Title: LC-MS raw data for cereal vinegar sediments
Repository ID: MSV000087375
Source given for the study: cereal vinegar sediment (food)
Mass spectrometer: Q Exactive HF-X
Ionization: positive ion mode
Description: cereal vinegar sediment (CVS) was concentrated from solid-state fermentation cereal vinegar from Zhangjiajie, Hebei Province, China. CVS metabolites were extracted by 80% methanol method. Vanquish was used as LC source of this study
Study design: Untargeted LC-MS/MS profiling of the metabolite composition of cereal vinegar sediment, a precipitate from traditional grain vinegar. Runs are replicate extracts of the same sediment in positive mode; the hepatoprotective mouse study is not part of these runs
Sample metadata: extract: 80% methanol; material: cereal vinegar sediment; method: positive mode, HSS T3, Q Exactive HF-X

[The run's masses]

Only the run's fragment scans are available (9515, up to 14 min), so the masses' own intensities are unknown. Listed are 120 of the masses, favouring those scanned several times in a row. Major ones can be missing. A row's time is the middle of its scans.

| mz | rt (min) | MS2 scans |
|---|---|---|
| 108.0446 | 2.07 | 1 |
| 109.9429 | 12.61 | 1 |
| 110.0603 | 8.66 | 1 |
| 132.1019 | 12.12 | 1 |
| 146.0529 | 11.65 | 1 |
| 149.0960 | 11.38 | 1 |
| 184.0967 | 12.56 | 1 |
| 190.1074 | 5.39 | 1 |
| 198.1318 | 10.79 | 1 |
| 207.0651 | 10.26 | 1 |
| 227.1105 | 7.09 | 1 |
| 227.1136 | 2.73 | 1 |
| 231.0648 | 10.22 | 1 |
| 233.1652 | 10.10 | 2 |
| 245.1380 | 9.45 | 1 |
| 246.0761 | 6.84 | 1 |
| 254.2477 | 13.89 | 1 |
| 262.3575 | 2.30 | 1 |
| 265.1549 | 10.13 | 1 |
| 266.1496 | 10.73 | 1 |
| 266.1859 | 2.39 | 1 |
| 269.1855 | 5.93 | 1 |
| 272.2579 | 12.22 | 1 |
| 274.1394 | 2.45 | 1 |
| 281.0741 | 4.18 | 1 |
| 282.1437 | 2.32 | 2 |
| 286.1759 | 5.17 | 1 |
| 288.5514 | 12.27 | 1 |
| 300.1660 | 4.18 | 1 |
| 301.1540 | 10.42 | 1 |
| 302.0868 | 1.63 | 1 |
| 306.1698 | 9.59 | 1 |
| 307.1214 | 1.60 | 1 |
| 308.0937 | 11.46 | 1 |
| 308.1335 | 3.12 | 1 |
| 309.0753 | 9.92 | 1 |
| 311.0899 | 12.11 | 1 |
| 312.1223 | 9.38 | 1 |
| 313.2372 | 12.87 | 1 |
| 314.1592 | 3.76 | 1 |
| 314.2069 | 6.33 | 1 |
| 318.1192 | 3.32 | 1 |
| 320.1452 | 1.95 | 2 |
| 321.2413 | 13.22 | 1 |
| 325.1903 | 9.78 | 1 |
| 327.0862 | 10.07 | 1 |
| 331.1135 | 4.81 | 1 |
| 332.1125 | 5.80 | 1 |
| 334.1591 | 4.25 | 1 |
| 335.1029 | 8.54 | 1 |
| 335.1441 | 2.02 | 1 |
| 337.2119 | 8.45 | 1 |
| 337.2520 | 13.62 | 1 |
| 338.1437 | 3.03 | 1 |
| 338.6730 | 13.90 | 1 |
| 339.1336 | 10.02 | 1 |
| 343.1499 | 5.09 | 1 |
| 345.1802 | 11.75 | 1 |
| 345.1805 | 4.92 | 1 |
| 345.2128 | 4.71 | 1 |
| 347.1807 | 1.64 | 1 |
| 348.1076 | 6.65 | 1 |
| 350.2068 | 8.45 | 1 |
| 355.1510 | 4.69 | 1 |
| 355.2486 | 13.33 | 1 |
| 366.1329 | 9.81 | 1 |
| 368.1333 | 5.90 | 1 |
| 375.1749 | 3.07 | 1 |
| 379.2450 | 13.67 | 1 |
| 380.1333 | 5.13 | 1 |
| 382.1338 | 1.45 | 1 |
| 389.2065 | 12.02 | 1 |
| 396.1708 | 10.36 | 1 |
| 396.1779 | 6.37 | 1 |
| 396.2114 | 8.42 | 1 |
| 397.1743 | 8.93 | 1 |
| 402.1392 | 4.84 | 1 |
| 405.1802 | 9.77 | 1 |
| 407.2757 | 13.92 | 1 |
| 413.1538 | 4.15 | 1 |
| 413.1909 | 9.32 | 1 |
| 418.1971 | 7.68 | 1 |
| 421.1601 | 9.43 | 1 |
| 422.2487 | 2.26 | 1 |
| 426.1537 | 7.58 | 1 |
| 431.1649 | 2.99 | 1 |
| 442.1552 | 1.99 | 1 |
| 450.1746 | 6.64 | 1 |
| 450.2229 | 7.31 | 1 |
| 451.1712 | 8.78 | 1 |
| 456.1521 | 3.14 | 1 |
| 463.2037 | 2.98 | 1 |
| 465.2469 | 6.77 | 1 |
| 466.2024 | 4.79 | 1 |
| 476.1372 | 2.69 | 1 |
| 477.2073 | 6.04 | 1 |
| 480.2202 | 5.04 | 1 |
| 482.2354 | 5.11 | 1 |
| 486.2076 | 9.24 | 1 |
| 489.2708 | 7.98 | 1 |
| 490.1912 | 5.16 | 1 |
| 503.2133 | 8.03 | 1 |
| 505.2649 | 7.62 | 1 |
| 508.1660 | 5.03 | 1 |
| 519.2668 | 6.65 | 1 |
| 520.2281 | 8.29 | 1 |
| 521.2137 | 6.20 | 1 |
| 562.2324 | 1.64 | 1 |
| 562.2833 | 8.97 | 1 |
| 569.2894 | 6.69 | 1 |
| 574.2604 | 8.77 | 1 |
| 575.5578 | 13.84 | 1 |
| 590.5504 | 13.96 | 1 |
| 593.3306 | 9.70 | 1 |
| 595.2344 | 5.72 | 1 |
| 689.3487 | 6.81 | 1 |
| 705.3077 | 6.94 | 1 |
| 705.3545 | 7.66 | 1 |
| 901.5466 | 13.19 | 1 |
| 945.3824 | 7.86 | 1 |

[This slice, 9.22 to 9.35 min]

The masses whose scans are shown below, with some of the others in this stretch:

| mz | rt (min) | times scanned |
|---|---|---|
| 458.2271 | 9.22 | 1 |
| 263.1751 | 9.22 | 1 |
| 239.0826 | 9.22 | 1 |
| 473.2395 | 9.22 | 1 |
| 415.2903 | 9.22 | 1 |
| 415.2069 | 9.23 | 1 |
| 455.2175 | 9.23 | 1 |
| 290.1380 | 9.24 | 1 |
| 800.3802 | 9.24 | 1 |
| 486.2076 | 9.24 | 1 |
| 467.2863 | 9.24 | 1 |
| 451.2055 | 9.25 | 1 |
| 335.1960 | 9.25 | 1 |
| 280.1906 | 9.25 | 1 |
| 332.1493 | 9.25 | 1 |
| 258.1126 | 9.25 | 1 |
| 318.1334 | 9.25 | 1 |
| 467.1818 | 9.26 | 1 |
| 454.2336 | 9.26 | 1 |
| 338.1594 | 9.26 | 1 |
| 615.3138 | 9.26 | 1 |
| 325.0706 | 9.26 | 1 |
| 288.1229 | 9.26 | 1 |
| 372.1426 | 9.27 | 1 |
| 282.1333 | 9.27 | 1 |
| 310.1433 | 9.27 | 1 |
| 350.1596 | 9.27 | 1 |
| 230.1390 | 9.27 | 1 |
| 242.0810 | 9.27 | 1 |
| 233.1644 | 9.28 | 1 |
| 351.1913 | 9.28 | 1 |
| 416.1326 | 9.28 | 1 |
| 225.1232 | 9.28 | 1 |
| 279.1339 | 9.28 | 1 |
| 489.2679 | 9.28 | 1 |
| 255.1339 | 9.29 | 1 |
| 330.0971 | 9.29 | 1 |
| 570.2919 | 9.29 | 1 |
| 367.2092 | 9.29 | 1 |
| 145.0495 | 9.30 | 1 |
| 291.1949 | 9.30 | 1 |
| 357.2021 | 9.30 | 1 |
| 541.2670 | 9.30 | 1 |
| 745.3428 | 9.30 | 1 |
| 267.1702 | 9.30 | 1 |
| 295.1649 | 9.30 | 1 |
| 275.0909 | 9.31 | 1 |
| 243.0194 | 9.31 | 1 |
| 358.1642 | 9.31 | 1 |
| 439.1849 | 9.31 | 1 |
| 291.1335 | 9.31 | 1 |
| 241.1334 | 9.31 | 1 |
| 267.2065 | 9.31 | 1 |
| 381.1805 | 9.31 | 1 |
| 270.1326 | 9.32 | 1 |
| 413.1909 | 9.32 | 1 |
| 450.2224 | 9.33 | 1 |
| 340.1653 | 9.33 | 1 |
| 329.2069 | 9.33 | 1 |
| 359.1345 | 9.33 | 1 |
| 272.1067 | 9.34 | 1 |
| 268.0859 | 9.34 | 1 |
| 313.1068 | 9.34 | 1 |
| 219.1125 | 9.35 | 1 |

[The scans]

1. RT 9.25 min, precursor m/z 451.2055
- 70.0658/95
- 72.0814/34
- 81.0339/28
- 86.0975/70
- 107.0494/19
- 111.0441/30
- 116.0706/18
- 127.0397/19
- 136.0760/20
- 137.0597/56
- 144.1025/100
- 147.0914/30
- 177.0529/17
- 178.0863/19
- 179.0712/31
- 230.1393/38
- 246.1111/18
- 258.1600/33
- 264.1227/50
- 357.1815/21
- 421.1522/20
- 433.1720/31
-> Small ions: 144.1025 C7H14NO2+, 136.0760 C8H10NO+, 127.0397 C6H7O3+, 116.0706 C5H10NO2+, 111.0441 C6H7O2+, 107.0494 C7H7O+, 81.0339 C5H5O+, 72.0814 C4H10N+, 70.0658 C4H8N+. Commonly read as 136.0760 (tyrosine immonium), 70.0658 (proline immonium), though other structures fit. No confident formula. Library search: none.

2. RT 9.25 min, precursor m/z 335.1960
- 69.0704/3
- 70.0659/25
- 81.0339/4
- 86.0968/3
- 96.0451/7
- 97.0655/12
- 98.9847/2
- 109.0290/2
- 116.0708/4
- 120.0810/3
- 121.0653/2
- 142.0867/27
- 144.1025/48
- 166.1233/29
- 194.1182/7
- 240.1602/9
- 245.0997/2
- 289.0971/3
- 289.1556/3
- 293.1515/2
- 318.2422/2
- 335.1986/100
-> Tentative composition C18H27N2O4+. This ion alone may not settle the call. Confidence 0.84.
Peak formulas, by exact mass: 69.0704 C5H9+ | 70.0659 C4H8N+ | 81.0339 C5H5O+ | 86.0968 C5H12N+ | 96.0451 C5H6NO+ | 97.0655 C6H9O+ | 109.0290 C6H5O2+ | 116.0708 C5H10NO2+ | 120.0810 C8H10N+ | 121.0653 C8H9O+ | 142.0867 C7H12NO2+ | 144.1025 C7H14NO2+ | 166.1233 C10H16NO+ | 194.1182 C11H16NO2+ | 240.1602 C13H22NO3+ | 289.1556 C16H21N2O3+ | 293.1515 C15H21N2O4+ | 335.1986 C18H27N2O4+ (precursor)

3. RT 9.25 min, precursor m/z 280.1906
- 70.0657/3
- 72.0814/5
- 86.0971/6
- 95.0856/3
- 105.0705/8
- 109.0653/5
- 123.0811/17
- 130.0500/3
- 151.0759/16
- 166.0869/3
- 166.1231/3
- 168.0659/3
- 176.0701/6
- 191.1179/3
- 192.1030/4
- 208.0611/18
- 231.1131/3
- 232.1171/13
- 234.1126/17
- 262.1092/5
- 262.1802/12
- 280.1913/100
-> The ion is C16H26NO3+.

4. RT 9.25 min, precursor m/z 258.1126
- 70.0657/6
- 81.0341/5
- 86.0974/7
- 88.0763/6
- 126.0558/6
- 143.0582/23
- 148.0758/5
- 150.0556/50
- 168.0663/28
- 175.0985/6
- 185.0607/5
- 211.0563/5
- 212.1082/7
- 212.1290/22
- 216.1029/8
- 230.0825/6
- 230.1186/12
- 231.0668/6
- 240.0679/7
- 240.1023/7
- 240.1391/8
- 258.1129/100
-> The ion is C15H16NO3+. Confidence 0.99.
Peak formulas, by exact mass: 70.0657 C4H8N+ | 81.0341 C5H5O+ | 88.0763 C4H10NO+ | 126.0558 C6H8NO2+ | 148.0758 C9H10NO+ | 150.0556 C8H8NO2+ | 168.0663 C8H10NO3+ | 185.0607 C12H9O2+ | 212.1082 C14H14NO+ | 216.1029 C13H14NO2+ | 230.0825 C13H12NO3+ | 230.1186 C14H16NO2+ | 240.1023 C15H14NO2+ | 258.1129 C15H16NO3+ (precursor)

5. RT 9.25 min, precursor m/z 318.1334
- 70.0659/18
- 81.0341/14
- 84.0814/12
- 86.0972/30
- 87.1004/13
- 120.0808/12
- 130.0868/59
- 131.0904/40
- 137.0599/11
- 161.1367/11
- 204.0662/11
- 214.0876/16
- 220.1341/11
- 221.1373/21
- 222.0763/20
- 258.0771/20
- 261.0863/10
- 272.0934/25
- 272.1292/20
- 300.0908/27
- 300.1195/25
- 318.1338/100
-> The ion is C17H20NO5+. Confidence 0.93.
Peak formulas, by exact mass: 70.0659 C4H8N+ | 81.0341 C5H5O+ | 84.0814 C5H10N+ | 86.0972 C5H12N+ | 120.0808 C8H10N+ | 130.0868 C6H12NO2+ | 137.0599 C8H9O2+ | 204.0662 C11H10NO3+ | 214.0876 C13H12NO2+ | 220.1341 C13H18NO2+ | 222.0763 C11H12NO4+ | 258.0771 C14H12NO4+ | 272.0934 C15H14NO4+ | 272.1292 C16H18NO3+ | 318.1338 C17H20NO5+ (precursor)

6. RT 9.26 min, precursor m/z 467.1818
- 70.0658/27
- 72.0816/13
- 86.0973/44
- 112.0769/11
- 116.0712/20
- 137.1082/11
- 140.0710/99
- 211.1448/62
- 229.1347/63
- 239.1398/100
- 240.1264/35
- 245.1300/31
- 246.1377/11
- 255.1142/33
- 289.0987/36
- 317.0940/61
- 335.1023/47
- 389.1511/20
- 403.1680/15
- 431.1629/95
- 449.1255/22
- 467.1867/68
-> Precursor loses 2 H2O to 431.1629, CH2O2 + H2O to 403.1680. Small ions: 140.0710 C7H10NO2+, 137.1082 C8H13N2+, 116.0712 C5H10NO2+, 86.0973 C5H12N+, 72.0816 C4H10N+, 70.0658 C4H8N+. Commonly read as 86.0973 (leucine or isoleucine immonium), 70.0658 (proline immonium), though other structures fit. Candidate ion formulas, none certain: C25H27N2O7+, score 0.14. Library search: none.

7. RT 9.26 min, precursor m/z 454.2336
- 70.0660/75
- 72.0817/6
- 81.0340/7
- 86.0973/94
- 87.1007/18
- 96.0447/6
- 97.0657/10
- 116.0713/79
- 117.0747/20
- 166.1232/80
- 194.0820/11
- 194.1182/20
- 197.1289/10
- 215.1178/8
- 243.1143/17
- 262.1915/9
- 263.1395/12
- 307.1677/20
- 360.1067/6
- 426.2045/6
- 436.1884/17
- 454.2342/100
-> Candidate ion formulas, none certain: C25H32N3O5+, score 0.57. If right, neutral C25H31N3O5, [M+H]+. If C25H32N3O5+: assigned product ions: 426.2045 C23H28N3O5+, 307.1677 C16H23N2O4+, 263.1395 C14H19N2O3+, 243.1143 C14H15N2O2+, 197.1289 C10H17N2O2+, 194.1182 C11H16NO2+, 194.0820 C10H12NO3+, 166.1232 C10H16NO+, 116.0713 C5H10NO2+, 97.0657 C6H9O+, 96.0447 C5H6NO+, 86.0973 C5H12N+, 81.0340 C5H5O+, 72.0817 C4H10N+, 70.0660 C4H8N+. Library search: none.

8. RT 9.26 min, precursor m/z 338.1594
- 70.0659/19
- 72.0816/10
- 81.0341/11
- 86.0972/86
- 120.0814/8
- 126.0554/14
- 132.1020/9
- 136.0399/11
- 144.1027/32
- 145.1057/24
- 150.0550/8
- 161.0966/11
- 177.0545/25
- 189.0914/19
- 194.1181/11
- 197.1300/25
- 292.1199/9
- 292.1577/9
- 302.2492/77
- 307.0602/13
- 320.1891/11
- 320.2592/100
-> Small ions: 144.1027 C7H14NO2+, 126.0554 C6H8NO2+, 120.0814 C8H10N+, 86.0972 C5H12N+, 81.0341 C5H5O+, 72.0816 C4H10N+, 70.0659 C4H8N+. Commonly read as 86.0972 (leucine or isoleucine immonium), 70.0659 (proline immonium), though other structures fit. No confident formula. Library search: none.

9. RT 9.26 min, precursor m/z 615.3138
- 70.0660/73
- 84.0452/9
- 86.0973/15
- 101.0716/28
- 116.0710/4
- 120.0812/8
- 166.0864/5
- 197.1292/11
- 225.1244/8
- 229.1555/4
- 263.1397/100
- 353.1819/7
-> C30H43N6O8+; most likely C30H42N6O8 as [M+H]+. No structure assigned. Confidence 0.97.
Peak formulas, by exact mass: 70.0660 C4H8N+ | 84.0452 C4H6NO+ | 86.0973 C5H12N+ | 101.0716 C4H9N2O+ | 116.0710 C5H10NO2+ | 120.0812 C8H10N+ | 166.0864 C9H12NO2+ | 197.1292 C10H17N2O2+ | 225.1244 C11H17N2O3+ | 229.1555 C11H21N2O3+ | 263.1397 C14H19N2O3+

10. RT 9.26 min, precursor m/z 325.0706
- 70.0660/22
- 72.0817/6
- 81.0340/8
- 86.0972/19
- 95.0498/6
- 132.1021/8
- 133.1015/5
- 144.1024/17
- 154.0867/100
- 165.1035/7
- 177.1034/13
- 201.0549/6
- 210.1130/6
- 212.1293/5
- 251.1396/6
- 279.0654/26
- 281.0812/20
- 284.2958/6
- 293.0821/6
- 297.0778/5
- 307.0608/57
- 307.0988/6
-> Precursor loses H2O to 307.0608, CO2 to 281.0812. Small ions: 165.1035 C9H13N2O+, 154.0867 C8H12NO2+, 144.1024 C7H14NO2+, 95.0498 C6H7O+, 86.0972 C5H12N+, 81.0340 C5H5O+, 72.0817 C4H10N+, 70.0660 C4H8N+. Commonly read as 86.0972 (leucine or isoleucine immonium), 70.0660 (proline immonium), though other structures fit. Candidate ion formulas, none certain: C10H17N2O8S+, score 0.24. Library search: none.

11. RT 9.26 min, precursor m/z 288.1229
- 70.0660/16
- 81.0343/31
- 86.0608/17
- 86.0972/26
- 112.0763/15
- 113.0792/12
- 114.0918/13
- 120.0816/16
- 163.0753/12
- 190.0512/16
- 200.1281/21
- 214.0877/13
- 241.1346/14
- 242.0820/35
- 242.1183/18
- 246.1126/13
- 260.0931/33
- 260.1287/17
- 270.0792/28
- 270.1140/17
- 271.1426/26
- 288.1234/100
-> The ion is C16H18NO4+. Confidence 0.99.
Peak formulas, by exact mass: 70.0660 C4H8N+ | 81.0343 C5H5O+ | 86.0608 C4H8NO+ | 86.0972 C5H12N+ | 112.0763 C6H10NO+ | 114.0918 C6H12NO+ | 120.0816 C8H10N+ | 163.0753 C10H11O2+ | 190.0512 C10H8NO3+ | 214.0877 C13H12NO2+ | 242.0820 C14H12NO3+ | 242.1183 C15H16NO2+ | 246.1126 C14H16NO3+ | 260.0931 C14H14NO4+ | 260.1287 C15H18NO3+ | 270.1140 C16H16NO3+ | 288.1234 C16H18NO4+ (precursor)

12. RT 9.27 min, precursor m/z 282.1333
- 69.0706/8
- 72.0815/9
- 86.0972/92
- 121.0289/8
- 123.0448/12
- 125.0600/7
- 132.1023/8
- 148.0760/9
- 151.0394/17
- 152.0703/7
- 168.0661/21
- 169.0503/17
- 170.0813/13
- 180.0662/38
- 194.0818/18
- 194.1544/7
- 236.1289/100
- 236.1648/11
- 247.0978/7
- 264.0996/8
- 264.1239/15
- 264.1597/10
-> C14H20NO5+; most likely C14H19NO5 as [M+H]+. No structure assigned. Confidence 0.96. Class: Carboxylic acids and derivatives.
Peak formulas, by exact mass: 69.0706 C5H9+ | 72.0815 C4H10N+ | 86.0972 C5H12N+ | 121.0289 C7H5O2+ | 123.0448 C7H7O2+ | 125.0600 C7H9O2+ | 132.1023 C6H14NO2+ | 148.0760 C9H10NO+ | 151.0394 C8H7O3+ | 152.0703 C8H10NO2+ | 168.0661 C8H10NO3+ | 169.0503 C8H9O4+ | 170.0813 C8H12NO3+ | 180.0662 C9H10NO3+ | 194.0818 C10H12NO3+ | 194.1544 C12H20NO+ | 236.1289 C13H18NO3+ | 247.0978 C14H15O4+ | 264.1239 C14H18NO4+

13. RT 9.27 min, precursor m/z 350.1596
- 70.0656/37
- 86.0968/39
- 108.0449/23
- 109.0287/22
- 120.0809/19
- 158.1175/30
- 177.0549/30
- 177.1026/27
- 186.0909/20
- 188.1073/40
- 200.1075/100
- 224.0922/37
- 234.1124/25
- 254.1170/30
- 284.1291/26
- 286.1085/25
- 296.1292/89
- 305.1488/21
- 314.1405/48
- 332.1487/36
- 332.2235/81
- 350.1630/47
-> C18H24NO6+; most likely C18H23NO6 as [M+H]+. No structure assigned. Confidence 0.92.
Peak formulas, by exact mass: 70.0656 C4H8N+ | 86.0968 C5H12N+ | 108.0449 C6H6NO+ | 109.0287 C6H5O2+ | 120.0809 C8H10N+ | 158.1175 C8H16NO2+ | 177.0549 C10H9O3+ | 188.1073 C12H14NO+ | 200.1075 C13H14NO+ | 224.0922 C11H14NO4+ | 254.1170 C13H18O5+• | 284.1291 C17H18NO3+ | 286.1085 C16H16NO4+ | 296.1292 C18H18NO3+ | 314.1405 C18H20NO4+ | 350.1630 C18H24NO6+ (precursor)

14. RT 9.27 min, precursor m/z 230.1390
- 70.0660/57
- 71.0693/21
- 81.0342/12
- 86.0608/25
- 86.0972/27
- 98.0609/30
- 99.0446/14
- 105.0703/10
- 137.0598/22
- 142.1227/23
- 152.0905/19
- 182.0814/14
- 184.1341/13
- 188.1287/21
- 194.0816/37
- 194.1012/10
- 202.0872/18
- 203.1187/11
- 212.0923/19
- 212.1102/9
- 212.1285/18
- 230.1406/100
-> The ion is C11H20NO4+. Confidence 0.92.
Peak formulas, by exact mass: 70.0660 C4H8N+ | 81.0342 C5H5O+ | 86.0608 C4H8NO+ | 86.0972 C5H12N+ | 98.0609 C5H8NO+ | 99.0446 C5H7O2+ | 105.0703 C8H9+ | 137.0598 C8H9O2+ | 142.1227 C8H16NO+ | 182.0814 C9H12NO3+ | 184.1341 C10H18NO2+ | 188.1287 C9H18NO3+ | 212.1285 C11H18NO3+ | 230.1406 C11H20NO4+ (precursor)

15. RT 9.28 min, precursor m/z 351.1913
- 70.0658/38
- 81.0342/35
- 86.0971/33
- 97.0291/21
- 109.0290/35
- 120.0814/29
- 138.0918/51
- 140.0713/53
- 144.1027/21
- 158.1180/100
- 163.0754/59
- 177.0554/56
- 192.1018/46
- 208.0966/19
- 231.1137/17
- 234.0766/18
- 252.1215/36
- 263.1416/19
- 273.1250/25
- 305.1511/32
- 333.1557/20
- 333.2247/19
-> Precursor loses C2H6O to 305.1511. Small ions: 158.1180 C8H16NO2+, 144.1027 C7H14NO2+, 140.0713 C7H10NO2+, 138.0918 C8H12NO+, 120.0814 C8H10N+, 109.0290 C6H5O2+, 97.0291 C5H5O2+, 86.0971 C5H12N+, 81.0342 C5H5O+, 70.0658 C4H8N+. Commonly read as 120.0814 (phenylalanine immonium), 86.0971 (leucine or isoleucine immonium), 70.0658 (proline immonium), though other structures fit. No confident formula. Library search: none.

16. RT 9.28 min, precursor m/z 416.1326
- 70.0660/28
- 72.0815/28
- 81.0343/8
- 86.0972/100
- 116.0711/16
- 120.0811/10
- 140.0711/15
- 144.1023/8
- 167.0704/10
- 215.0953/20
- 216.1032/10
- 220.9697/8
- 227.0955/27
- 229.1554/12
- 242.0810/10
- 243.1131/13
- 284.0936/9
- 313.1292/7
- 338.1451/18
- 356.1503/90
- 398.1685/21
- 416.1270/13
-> Small ions: 144.1023 C7H14NO2+, 140.0711 C7H10NO2+, 120.0811 C8H10N+, 116.0711 C5H10NO2+, 86.0972 C5H12N+, 81.0343 C5H5O+, 72.0815 C4H10N+, 70.0660 C4H8N+. Commonly read as 86.0972 (leucine or isoleucine immonium), 70.0660 (proline immonium), though other structures fit. Candidate ion formulas, none certain: C13H26N3O10S+, score 0.43. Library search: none.

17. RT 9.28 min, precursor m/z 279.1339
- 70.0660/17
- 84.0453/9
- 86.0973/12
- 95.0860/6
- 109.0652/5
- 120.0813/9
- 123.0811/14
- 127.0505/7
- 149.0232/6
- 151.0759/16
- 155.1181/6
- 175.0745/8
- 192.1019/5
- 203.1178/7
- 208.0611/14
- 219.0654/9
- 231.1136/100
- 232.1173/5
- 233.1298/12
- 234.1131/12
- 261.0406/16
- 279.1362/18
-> The ion is C14H19N2O4+. Confidence 0.95.
Peak formulas, by exact mass: 70.0660 C4H8N+ | 84.0453 C4H6NO+ | 86.0973 C5H12N+ | 95.0860 C7H11+ | 109.0652 C7H9O+ | 120.0813 C8H10N+ | 123.0811 C8H11O+ | 127.0505 C5H7N2O2+ | 149.0232 C8H5O3+ | 151.0759 C9H11O2+ | 155.1181 C8H15N2O+ | 192.1019 C11H14NO2+ | 203.1178 C12H15N2O+ | 208.0611 C10H10NO4+ | 219.0654 C12H11O4+ | 231.1136 C13H15N2O2+ | 233.1298 C13H17N2O2+ | 234.1131 C13H16NO3+ | 279.1362 C14H19N2O4+ (precursor)

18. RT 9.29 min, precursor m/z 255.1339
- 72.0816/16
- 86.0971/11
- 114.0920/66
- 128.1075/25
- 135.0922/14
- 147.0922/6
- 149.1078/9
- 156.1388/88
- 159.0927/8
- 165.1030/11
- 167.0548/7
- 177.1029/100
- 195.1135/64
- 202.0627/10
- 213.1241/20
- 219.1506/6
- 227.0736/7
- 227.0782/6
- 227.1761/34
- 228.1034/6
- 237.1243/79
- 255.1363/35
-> C12H19N2O4+; most likely C12H18N2O4 as [M+H]+. No structure assigned. Confidence 0.89.
Peak formulas, by exact mass: 72.0816 C4H10N+ | 86.0971 C5H12N+ | 114.0920 C6H12NO+ | 128.1075 C7H14NO+ | 135.0922 C8H11N2+ | 147.0922 C9H11N2+ | 149.1078 C9H13N2+ | 156.1388 C9H18NO+ | 159.0927 C10H11N2+ | 165.1030 C9H13N2O+ | 177.1029 C10H13N2O+ | 195.1135 C10H15N2O2+ | 213.1241 C10H17N2O3+ | 237.1243 C12H17N2O3+ | 255.1363 C12H19N2O4+ (precursor)

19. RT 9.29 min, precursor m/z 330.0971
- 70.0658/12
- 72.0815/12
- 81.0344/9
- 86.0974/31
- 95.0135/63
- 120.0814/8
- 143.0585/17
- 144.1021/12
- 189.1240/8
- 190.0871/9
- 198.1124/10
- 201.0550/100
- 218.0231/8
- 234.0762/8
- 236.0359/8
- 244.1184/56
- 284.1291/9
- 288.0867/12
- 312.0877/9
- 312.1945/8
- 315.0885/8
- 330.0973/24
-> The ion is C17H16NO6+. Confidence 0.99.
Peak formulas, by exact mass: 70.0658 C4H8N+ | 81.0344 C5H5O+ | 95.0135 C5H3O2+ | 120.0814 C8H10N+ | 190.0871 C11H12NO2+ | 201.0550 C12H9O3+ | 234.0762 C12H12NO4+ | 312.0877 C17H14NO5+ | 330.0973 C17H16NO6+ (precursor)

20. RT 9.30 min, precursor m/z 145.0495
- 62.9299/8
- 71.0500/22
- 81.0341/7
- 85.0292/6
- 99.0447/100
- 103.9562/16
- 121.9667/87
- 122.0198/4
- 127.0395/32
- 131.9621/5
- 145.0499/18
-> The ion is C6H9O4+. Confidence 0.99.
Peak formulas, by exact mass: 71.0500 C4H7O+ | 81.0341 C5H5O+ | 85.0292 C4H5O2+ | 99.0447 C5H7O2+ | 127.0395 C6H7O3+ | 145.0499 C6H9O4+ (precursor)

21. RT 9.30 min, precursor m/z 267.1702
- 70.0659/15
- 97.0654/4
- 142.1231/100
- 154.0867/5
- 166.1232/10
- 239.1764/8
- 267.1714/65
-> The ion is C14H23N2O3+. Confidence 0.99. Class: Carboxylic acids and derivatives.
Peak formulas, by exact mass: 70.0659 C4H8N+ | 97.0654 C6H9O+ | 142.1231 C8H16NO+ | 154.0867 C8H12NO2+ | 166.1232 C10H16NO+ | 239.1764 C13H23N2O2+ | 267.1714 C14H23N2O3+ (precursor)

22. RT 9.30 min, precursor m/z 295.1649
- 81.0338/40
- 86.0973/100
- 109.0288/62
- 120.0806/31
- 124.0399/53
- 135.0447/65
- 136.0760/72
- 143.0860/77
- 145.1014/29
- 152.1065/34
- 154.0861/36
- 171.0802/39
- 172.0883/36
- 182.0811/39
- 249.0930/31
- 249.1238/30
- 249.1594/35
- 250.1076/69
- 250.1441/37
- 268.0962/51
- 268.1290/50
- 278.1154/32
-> C15H23N2O4+; most likely C15H22N2O4 as [M+H]+. No structure assigned. Confidence 0.79.
Peak formulas, by exact mass: 81.0338 C5H5O+ | 86.0973 C5H12N+ | 109.0288 C6H5O2+ | 120.0806 C8H10N+ | 124.0399 C6H6NO2+ | 135.0447 C8H7O2+ | 136.0760 C8H10NO+ | 143.0860 C11H11+ | 145.1014 C11H13+ | 154.0861 C8H12NO2+ | 171.0802 C12H11O+ | 172.0883 C12H12O+• | 182.0811 C9H12NO3+ | 249.1238 C13H17N2O3+ | 250.1076 C13H16NO4+ | 250.1441 C14H20NO3+

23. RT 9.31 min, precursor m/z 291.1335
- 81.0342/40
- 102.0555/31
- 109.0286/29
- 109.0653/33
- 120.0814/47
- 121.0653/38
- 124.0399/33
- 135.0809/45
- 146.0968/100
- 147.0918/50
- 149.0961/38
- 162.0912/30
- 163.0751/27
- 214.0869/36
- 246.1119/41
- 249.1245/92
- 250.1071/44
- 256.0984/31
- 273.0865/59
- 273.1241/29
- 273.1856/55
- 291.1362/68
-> The ion is C15H19N2O4+. Confidence 1.00.
Peak formulas, by exact mass: 81.0342 C5H5O+ | 102.0555 C4H8NO2+ | 109.0286 C6H5O2+ | 109.0653 C7H9O+ | 120.0814 C8H10N+ | 121.0653 C8H9O+ | 124.0399 C6H6NO2+ | 135.0809 C9H11O+ | 146.0968 C10H12N+ | 147.0918 C9H11N2+ | 149.0961 C10H13O+ | 162.0912 C10H12NO+ | 163.0751 C10H11O2+ | 214.0869 C13H12NO2+ | 249.1245 C13H17N2O3+ | 256.0984 C15H14NO3+ | 273.1241 C15H17N2O3+ | 291.1362 C15H19N2O4+ (precursor)

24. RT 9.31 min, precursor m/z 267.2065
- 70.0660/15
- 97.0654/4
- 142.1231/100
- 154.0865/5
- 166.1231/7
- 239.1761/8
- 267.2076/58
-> The ion is C15H27N2O2+. Confidence 0.98.
Peak formulas, by exact mass: 70.0660 C4H8N+ | 97.0654 C6H9O+ | 142.1231 C8H16NO+ | 154.0865 C8H12NO2+ | 166.1231 C10H16NO+ | 239.1761 C13H23N2O2+ | 267.2076 C15H27N2O2+ (precursor)

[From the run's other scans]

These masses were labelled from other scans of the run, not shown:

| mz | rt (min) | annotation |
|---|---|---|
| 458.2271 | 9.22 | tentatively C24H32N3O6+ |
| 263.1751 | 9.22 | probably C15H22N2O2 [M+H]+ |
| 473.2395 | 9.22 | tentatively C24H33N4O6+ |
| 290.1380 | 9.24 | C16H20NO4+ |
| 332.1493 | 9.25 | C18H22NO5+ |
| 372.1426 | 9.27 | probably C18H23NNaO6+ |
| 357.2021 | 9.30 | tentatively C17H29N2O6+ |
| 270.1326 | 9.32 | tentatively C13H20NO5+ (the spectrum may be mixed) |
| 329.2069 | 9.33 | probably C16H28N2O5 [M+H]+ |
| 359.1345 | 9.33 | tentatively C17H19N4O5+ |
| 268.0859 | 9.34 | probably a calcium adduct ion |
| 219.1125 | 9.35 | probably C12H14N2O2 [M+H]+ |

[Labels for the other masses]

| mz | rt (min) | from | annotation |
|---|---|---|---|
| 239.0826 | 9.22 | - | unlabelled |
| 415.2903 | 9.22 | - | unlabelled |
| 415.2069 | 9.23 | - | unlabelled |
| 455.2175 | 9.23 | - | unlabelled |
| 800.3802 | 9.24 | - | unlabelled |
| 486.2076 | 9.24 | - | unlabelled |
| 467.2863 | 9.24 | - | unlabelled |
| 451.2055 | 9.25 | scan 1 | unlabelled |
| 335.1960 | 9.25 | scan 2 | tentatively C18H27N2O4+ |
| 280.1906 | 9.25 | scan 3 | probably C16H26NO3+ |
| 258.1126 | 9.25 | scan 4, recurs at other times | C15H16NO3+ (perhaps background, or a peak's tail) |
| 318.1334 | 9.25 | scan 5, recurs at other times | C17H20NO5+ (perhaps background, or a peak's tail) |
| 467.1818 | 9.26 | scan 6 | unlabelled |
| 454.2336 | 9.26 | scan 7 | unlabelled |
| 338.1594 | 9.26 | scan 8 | unlabelled |
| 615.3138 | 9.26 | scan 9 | probably C30H42N6O8 [M+H]+ |
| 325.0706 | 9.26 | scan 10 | unlabelled |
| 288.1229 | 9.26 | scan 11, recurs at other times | C16H18NO4+ (perhaps background, or a peak's tail) |
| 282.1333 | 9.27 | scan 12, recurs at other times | probably C14H19NO5 [M+H]+ (perhaps background, or a peak's tail) |
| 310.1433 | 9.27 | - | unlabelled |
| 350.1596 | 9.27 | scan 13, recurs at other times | probably C18H23NO6 [M+H]+ (perhaps background, or a peak's tail) |
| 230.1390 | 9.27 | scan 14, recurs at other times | C11H20NO4+ (perhaps background, or a peak's tail) |
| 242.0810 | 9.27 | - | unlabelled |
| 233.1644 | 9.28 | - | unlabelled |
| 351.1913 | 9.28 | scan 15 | unlabelled |
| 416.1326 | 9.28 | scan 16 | unlabelled |
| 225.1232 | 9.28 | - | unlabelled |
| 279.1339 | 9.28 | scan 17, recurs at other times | C14H19N2O4+ (perhaps background, or a peak's tail) |
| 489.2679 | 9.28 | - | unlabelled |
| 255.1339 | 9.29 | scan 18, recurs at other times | probably C12H18N2O4 [M+H]+ (perhaps background, or a peak's tail) |
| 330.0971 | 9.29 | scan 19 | C17H16NO6+ |
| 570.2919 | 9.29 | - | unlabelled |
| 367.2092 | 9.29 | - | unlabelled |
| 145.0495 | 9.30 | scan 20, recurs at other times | C6H9O4+ (perhaps background, or a peak's tail) |
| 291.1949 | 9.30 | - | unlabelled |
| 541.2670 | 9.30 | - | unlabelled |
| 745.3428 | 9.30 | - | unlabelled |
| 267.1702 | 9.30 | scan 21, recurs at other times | C14H23N2O3+ (perhaps background, or a peak's tail) |
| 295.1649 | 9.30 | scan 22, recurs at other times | probably C15H22N2O4 [M+H]+ (perhaps background, or a peak's tail) |
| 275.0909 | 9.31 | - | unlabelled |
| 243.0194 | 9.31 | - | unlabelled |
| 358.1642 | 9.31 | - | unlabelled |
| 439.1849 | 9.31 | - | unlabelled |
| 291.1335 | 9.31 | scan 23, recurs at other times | C15H19N2O4+ (perhaps background, or a peak's tail) |
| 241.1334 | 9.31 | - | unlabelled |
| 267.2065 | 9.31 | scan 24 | C15H27N2O2+ |
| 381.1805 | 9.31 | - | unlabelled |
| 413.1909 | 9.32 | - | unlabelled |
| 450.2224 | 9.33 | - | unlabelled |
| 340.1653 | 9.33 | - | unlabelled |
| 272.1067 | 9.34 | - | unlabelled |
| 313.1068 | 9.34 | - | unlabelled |